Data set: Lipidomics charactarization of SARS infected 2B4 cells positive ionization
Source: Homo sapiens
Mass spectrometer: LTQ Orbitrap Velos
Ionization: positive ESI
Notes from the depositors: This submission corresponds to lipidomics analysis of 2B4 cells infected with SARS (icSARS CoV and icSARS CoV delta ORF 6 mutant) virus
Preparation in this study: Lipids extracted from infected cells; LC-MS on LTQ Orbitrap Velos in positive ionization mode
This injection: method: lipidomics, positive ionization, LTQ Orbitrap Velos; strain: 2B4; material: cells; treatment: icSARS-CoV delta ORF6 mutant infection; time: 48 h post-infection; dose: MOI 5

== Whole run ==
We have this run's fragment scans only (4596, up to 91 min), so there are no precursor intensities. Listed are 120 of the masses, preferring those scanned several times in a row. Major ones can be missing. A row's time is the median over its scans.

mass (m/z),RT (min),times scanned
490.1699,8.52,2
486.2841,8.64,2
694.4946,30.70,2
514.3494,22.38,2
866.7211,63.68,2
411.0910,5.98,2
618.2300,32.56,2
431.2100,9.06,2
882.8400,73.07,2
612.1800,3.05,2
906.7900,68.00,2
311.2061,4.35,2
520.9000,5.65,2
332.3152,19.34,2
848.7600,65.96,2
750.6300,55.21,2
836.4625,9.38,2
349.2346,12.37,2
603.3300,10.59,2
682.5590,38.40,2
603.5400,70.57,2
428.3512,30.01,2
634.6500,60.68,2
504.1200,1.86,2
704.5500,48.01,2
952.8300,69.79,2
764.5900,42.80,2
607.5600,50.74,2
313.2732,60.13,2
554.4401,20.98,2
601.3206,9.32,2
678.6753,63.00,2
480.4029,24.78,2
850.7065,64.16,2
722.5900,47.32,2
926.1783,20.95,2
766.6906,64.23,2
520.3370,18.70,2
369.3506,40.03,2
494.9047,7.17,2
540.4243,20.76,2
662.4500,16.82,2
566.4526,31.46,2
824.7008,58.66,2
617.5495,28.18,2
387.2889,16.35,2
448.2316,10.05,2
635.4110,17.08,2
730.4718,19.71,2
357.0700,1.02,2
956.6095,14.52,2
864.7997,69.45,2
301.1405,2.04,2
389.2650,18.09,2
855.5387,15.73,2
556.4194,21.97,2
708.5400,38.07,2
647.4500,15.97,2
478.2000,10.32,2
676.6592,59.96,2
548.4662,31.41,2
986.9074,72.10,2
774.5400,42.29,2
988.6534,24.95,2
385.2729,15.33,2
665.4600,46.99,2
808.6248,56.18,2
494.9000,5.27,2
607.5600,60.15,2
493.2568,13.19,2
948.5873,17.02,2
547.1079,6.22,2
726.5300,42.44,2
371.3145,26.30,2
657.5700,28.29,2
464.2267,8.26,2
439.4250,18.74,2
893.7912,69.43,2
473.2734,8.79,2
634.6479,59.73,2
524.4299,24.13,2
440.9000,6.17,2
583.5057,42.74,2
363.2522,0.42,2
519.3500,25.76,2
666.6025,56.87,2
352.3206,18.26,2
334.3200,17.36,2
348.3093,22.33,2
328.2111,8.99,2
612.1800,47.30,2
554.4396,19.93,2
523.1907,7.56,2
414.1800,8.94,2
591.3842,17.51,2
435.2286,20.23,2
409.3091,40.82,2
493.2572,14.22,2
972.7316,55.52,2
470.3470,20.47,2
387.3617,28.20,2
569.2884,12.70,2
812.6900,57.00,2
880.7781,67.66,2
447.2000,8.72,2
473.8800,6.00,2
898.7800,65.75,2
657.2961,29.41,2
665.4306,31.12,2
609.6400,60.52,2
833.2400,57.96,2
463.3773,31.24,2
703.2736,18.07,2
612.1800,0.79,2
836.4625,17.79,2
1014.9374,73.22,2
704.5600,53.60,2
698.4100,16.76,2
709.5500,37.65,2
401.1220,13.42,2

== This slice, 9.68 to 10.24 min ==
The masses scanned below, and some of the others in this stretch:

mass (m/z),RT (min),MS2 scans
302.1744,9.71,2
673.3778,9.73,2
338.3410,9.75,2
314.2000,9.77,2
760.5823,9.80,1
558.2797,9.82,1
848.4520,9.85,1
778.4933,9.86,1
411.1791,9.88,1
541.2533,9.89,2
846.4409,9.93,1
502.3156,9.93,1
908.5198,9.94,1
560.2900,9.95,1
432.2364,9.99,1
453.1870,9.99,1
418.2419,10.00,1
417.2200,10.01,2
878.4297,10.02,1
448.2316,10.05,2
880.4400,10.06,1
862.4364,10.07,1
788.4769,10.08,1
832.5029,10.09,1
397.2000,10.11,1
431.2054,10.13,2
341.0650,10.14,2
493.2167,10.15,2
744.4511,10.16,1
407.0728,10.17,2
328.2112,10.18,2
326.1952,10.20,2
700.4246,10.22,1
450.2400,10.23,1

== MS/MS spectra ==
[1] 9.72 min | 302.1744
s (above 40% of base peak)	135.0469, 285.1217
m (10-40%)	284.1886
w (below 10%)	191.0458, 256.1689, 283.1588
Ion formula C18H24NO3+; adduct and structure open. This scan alone may not settle the call. Much of the strong signal is not assigned to this ion.

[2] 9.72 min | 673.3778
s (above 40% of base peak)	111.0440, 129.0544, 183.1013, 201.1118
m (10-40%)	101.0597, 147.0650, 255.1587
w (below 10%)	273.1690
Tentative composition C34H57O13+. Estimated probability 0.81.
Assigned peaks: 101.0597 = C5H9O2+; 111.0440 = C6H7O2+; 129.0544 = C6H9O3+; 147.0650 = C6H11O4+; 183.1013 = C10H15O3+; 201.1118 = C10H17O4+; 255.1587 = C14H23O4+; 273.1690 = C14H25O5+

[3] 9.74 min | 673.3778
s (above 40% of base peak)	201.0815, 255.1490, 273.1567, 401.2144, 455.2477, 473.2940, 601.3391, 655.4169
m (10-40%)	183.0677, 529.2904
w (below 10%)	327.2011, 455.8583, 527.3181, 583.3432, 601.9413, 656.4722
Likely formula C34H56O13 ([M+H]+, ion C34H57O13+). This scan alone may not settle the call. Estimated probability 0.75.
Assigned peaks: 327.2011 = C14H31O8+; 401.2144 = C20H33O8+; 455.2477 = C20H39O11+; 473.2940 = C21H45O11+; 527.3181 = C28H47O9+ loss of C6H10O4; 601.3391 = C34H49O9+

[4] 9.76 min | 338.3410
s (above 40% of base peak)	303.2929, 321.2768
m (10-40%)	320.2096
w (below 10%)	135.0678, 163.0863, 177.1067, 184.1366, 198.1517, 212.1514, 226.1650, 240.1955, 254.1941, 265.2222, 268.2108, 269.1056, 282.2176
Ion formula C22H44NO+; adduct and structure open. This scan alone may not settle the call. Much of the strong signal is not assigned to this ion.

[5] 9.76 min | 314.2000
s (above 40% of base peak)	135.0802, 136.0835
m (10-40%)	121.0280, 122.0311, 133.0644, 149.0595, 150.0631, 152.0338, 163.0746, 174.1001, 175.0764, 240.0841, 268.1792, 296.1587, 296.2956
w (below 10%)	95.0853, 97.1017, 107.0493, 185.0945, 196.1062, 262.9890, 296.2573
By mass alone: 107.0493 C7H7O+, 97.1017 C7H13+, 95.0853 C7H11+.

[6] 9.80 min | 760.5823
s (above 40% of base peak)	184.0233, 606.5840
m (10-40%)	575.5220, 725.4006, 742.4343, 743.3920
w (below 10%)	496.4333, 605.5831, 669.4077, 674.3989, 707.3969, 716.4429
Ion formula C42H83NO8P+; adduct and structure open. This scan alone may not settle the call. Estimated probability 0.94.
Assigned peaks: 184.0233 = C7H6NO5+; 606.5840 = C39H76NO3+ loss of C3H7O5P

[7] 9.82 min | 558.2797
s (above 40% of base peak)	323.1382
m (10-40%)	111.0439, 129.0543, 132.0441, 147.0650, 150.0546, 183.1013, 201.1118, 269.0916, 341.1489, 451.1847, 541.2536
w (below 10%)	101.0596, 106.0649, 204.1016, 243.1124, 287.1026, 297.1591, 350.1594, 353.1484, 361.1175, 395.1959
Likely formula C29H36N2O8 ([M+NH4]+, ion C29H40N3O8+). Estimated probability 0.80.
Assigned peaks: 101.0596 = C5H9O2+; 111.0439 = C6H7O2+; 129.0543 = C6H9O3+; 132.0441 = C8H6NO+; 147.0650 = C6H11O4+; 150.0546 = C8H8NO2+; 183.1013 = C10H15O3+; 201.1118 = C10H17O4+; 269.0916 = C15H13N2O3+; 287.1026 = C15H15N2O4+; 323.1382 = C19H19N2O3+; 341.1489 = C19H21N2O4+; 395.1959 = C23H27N2O4+ loss of C6H13NO4; 541.2536 = C29H37N2O8+ loss of NH3

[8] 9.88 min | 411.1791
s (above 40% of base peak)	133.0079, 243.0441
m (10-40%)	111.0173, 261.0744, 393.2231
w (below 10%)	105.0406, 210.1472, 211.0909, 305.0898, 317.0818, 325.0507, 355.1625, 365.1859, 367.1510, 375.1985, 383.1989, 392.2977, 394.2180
Tentative composition C24H27O6+. This scan alone may not settle the call. Much of the strong signal is not assigned to this ion.

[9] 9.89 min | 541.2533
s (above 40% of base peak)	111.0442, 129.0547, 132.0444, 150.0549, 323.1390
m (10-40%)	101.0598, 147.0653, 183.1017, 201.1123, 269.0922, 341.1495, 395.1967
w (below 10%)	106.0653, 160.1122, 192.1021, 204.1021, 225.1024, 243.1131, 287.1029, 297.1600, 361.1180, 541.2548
Appears at about the same time as scan 7, and the two masses fit one molecule, C29H36N2O8, as [M+NH4]+ there and [M+H]+ here. That would make the ion C29H37N2O8+.
Assigned peaks: 101.0598 = C5H9O2+; 106.0653 = C7H8N+; 111.0442 = C6H7O2+; 129.0547 = C6H9O3+; 132.0444 = C8H6NO+; 147.0653 = C6H11O4+; 150.0549 = C8H8NO2+; 160.1122 = C11H14N+; 183.1017 = C10H15O3+; 201.1123 = C10H17O4+; 204.1021 = C12H14NO2+; 269.0922 = C15H13N2O3+; 287.1029 = C15H15N2O4+; 297.1600 = C18H21N2O2+; 323.1390 = C19H19N2O3+; 341.1495 = C19H21N2O4+; 395.1967 = C23H27N2O4+ loss of C6H10O4; 541.2548 = C29H37N2O8+ (precursor)

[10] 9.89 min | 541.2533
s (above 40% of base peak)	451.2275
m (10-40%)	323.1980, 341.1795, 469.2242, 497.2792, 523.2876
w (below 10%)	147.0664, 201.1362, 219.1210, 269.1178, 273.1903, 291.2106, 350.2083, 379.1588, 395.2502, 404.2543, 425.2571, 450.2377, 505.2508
Appears at about the same time as scan 7, and together they fit one molecule, C29H36N2O8, as [M+NH4]+ there and [M+H]+ here. The ion is then C29H37N2O8+.

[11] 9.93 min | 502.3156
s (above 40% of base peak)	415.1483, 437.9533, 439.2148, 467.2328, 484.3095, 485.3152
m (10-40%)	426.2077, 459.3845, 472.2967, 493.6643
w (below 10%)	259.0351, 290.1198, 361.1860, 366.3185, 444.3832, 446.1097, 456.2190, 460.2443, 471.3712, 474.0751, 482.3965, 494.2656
Ion formula C29H44NO6+; adduct and structure open. This scan alone may not settle the call. Much of the strong signal is not assigned to this ion.

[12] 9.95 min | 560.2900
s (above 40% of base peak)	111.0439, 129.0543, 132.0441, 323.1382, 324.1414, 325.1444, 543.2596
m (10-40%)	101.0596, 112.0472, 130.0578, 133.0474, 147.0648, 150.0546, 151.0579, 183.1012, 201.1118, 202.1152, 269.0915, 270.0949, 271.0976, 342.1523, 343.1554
By mass alone: 111.0439 C6H7O2+, 101.0596 C5H9O2+.

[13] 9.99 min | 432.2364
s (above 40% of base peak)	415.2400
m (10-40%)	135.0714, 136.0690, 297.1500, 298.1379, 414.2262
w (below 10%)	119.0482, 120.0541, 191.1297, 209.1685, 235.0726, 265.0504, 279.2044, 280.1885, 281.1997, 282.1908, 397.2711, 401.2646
Tentative composition C24H34NO6+. This scan alone may not settle the call. Much of the strong signal is not assigned to this ion.

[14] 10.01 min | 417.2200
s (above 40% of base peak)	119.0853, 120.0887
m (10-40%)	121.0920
Tentative composition C23H33N2O3S+. This scan alone may not settle the call. Estimated probability 0.74.
Assigned peaks: 119.0853 = C9H11+

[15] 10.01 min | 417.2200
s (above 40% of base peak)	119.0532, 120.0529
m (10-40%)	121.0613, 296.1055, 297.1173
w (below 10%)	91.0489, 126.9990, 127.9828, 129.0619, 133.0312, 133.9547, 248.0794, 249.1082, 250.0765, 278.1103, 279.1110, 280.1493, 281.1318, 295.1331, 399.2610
Tentative composition C23H33N2O3S+. This scan alone may not settle the call. Estimated probability 0.75.
Assigned peaks: 119.0532 = C5H11OS+; 121.0613 = C3H9N2O3+; 133.0312 = C5H9O2S+; 295.1331 = C19H19O3+; 297.1173 = C18H19NOS+•

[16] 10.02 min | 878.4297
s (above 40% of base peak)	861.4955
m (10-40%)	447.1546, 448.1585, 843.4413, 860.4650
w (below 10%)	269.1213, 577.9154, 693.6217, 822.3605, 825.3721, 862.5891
Tentative composition C48H64NO14+. Another ion of the same compound would help confirm this. Much of the strong signal is not assigned to this ion.

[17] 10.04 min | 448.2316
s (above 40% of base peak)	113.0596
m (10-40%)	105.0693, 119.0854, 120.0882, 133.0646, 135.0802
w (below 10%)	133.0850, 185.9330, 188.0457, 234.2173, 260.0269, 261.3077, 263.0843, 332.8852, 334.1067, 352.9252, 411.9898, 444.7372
Tentative composition C24H34NO7+. Estimated probability 0.61.
Assigned peaks: 105.0693 = C8H9+; 113.0596 = C6H9O2+; 119.0854 = C9H11+; 133.0646 = C9H9O+; 135.0802 = C9H11O+

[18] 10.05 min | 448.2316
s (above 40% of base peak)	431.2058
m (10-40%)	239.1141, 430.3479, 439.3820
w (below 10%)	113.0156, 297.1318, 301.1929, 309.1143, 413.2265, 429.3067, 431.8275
Tentative composition C24H34NO7+. Estimated probability 0.55.
Assigned peaks: 239.1141 = C12H17NO4+•; 431.2058 = C24H31O7+ loss of NH3
Chance of each structure for C24H30O7 [M+NH4]+: Kadsulignan N, COc1cc2c(c(OC)c1OC)-c1c(cc(OC)c(OC)c1OC)C1OC2C(C)C1C: 8%; Schisanlignone A, COc1cc2c(c(OC)c1OC)-c1c(cc(OC)c(OC)c1OC)C(=O)C(C)C(C)C2: 5%; other: 87%

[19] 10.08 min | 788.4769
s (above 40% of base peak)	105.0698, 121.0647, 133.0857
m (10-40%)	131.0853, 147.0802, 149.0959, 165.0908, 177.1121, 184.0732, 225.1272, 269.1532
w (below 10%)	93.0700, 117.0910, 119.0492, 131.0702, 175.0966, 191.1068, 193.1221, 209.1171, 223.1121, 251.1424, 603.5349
Likely formula C40H66O14 ([M+NH4]+, ion C40H70NO14+). Estimated probability 0.80.
Assigned peaks: 105.0698 = C8H9+; 119.0492 = C8H7O+; 121.0647 = C8H9O+; 131.0702 = C6H11O3+; 131.0853 = C10H11+; 133.0857 = C6H13O3+; 147.0802 = C10H11O+; 149.0959 = C10H13O+; 165.0908 = C10H13O2+; 177.1121 = C8H17O4+; 193.1221 = C12H17O2+; 223.1121 = C16H15O+; 225.1272 = C16H17O+; 251.1424 = C18H19O+; 269.1532 = C18H21O2+

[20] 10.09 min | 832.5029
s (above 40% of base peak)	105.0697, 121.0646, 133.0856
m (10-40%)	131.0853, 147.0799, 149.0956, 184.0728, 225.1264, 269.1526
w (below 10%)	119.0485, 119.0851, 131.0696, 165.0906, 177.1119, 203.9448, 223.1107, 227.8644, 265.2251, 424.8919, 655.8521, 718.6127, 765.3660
Likely formula C42H70O15 ([M+NH4]+, ion C42H74NO15+). Estimated probability 0.85.
Assigned peaks: 105.0697 = C8H9+; 119.0485 = C8H7O+; 121.0646 = C8H9O+; 131.0696 = C6H11O3+; 131.0853 = C10H11+; 133.0856 = C6H13O3+; 147.0799 = C10H11O+; 149.0956 = C10H13O+; 165.0906 = C10H13O2+; 177.1119 = C8H17O4+; 223.1107 = C16H15O+; 225.1264 = C16H17O+; 269.1526 = C18H21O2+
Chance of each structure for C42H70O15 [M+NH4]+: OCCOCCOCCOCCOCCOCCOCCOCCOCCOCCOCCOCCOCCOCCOc1ccc(CCc2ccccc2)cc1 (in silico): 13%; CC(c1ccccc1)c1ccc(OCCOCCOCCOCCOCCOCCOCCOCCOCCOCCOCCOCCOCCOCCO)cc1 (in silico): 4%; other: 83%

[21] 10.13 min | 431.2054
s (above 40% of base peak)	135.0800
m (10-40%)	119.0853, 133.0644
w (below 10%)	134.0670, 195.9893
Candidate ion formulas, none certain: C24H31O7+, score 0.81. Top candidate: [M+H]+ of C24H30O7. Under C24H31O7+: fragment formulas: 135.0800 C9H11O+, 133.0644 C9H9O+, 119.0853 C9H11+.

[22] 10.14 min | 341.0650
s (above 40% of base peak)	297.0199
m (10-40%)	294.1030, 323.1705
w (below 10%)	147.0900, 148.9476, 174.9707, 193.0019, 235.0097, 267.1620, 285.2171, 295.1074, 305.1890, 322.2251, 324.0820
Ion formula C18H13O7+; adduct and structure open. This scan alone may not settle the call. Much of the strong signal is not assigned to this ion.

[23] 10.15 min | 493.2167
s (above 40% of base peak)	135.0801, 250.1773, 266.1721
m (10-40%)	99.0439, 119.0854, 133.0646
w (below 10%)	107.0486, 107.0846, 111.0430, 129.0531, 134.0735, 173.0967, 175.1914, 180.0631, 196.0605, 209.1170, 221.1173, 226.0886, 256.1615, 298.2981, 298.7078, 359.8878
By mass alone: 119.0854 C9H11+, 99.0439 C5H7O2+.

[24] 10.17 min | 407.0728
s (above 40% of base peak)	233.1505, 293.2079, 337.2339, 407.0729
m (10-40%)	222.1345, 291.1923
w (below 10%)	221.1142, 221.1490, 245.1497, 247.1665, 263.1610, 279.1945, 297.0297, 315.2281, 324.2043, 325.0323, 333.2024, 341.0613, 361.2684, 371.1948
Tentative composition C20H16NaO8+. Another ion of the same compound would help confirm this. Much of the strong signal is not assigned to this ion.

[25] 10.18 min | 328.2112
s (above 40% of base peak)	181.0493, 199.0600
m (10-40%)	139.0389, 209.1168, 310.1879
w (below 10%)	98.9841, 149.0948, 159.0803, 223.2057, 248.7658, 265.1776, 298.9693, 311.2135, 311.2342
Likely formula C17H26O5 ([M+NH4]+, ion C17H30NO5+). Estimated probability 0.88.
Assigned peaks: 139.0389 = C7H7O3+ loss of C10H23NO2; 199.0600 = C9H11O5+ loss of C8H19N; 209.1168 = C12H17O3+ loss of C5H13NO2; 223.2057 = C15H27O+ loss of C2H3NO4

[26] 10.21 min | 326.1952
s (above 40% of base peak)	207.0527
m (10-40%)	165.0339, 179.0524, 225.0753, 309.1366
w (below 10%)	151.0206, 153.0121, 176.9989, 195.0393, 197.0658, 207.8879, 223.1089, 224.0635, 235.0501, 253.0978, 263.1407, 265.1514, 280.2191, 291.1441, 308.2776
Ion formula C17H28NO5+; adduct and structure open. This scan alone may not settle the call. Much of the strong signal is not assigned to this ion.

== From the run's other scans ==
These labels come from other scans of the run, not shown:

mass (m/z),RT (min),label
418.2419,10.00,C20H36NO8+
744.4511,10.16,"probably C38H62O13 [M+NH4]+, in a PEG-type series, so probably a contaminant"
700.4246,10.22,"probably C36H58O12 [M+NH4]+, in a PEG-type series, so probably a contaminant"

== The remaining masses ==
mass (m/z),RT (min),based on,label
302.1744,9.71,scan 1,probably C18H24NO3+ (the spectrum may be mixed)
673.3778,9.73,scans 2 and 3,probably C34H56O13 [M+H]+
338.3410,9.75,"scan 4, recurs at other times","probably C22H44NO+ (the spectrum may be mixed) (perhaps background, or a peak's tail)"
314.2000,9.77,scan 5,no label
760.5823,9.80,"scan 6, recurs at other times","probably C42H83NO8P+ (perhaps background, or a peak's tail)"
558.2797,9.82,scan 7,probably C29H36N2O8 [M+NH4]+
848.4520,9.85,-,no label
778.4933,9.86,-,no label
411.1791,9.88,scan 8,tentatively C24H27O6+ (the spectrum may be mixed)
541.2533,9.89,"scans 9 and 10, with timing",probably [M+H]+ of the molecule that gives 558.2797 (C29H36N2O8)
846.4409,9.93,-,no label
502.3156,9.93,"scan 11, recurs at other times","probably C29H44NO6+ (the spectrum may be mixed) (perhaps background, or a peak's tail)"
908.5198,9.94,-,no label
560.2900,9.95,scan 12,no label
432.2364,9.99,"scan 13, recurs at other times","tentatively C24H34NO6+ (the spectrum may be mixed) (perhaps background, or a peak's tail)"
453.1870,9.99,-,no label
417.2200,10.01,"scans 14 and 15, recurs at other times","tentatively C23H33N2O3S+ (perhaps background, or a peak's tail)"
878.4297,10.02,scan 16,tentatively C48H64NO14+ (the spectrum may be mixed)
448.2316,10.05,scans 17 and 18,tentatively C24H34NO7+
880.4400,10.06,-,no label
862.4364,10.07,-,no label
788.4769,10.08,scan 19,"probably C40H66O14 [M+NH4]+, in a PEG-type series, so probably a contaminant"
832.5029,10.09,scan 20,"probably C42H70O15 [M+NH4]+, in a PEG-type series, so probably a contaminant"
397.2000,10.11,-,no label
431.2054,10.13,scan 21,no label
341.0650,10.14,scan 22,probably C18H13O7+ (the spectrum may be mixed)
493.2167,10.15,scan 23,no label
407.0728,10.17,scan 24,tentatively C20H16NaO8+ (the spectrum may be mixed)
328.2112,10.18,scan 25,probably C17H26O5 [M+NH4]+
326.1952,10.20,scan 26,probably C17H28NO5+ (the spectrum may be mixed)
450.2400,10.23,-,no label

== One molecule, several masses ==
- At 9.82 min, 2 masses probably come from one molecule, C29H36N2O8: 558.2797 [M+NH4]+ and 541.2533 [M+H]+.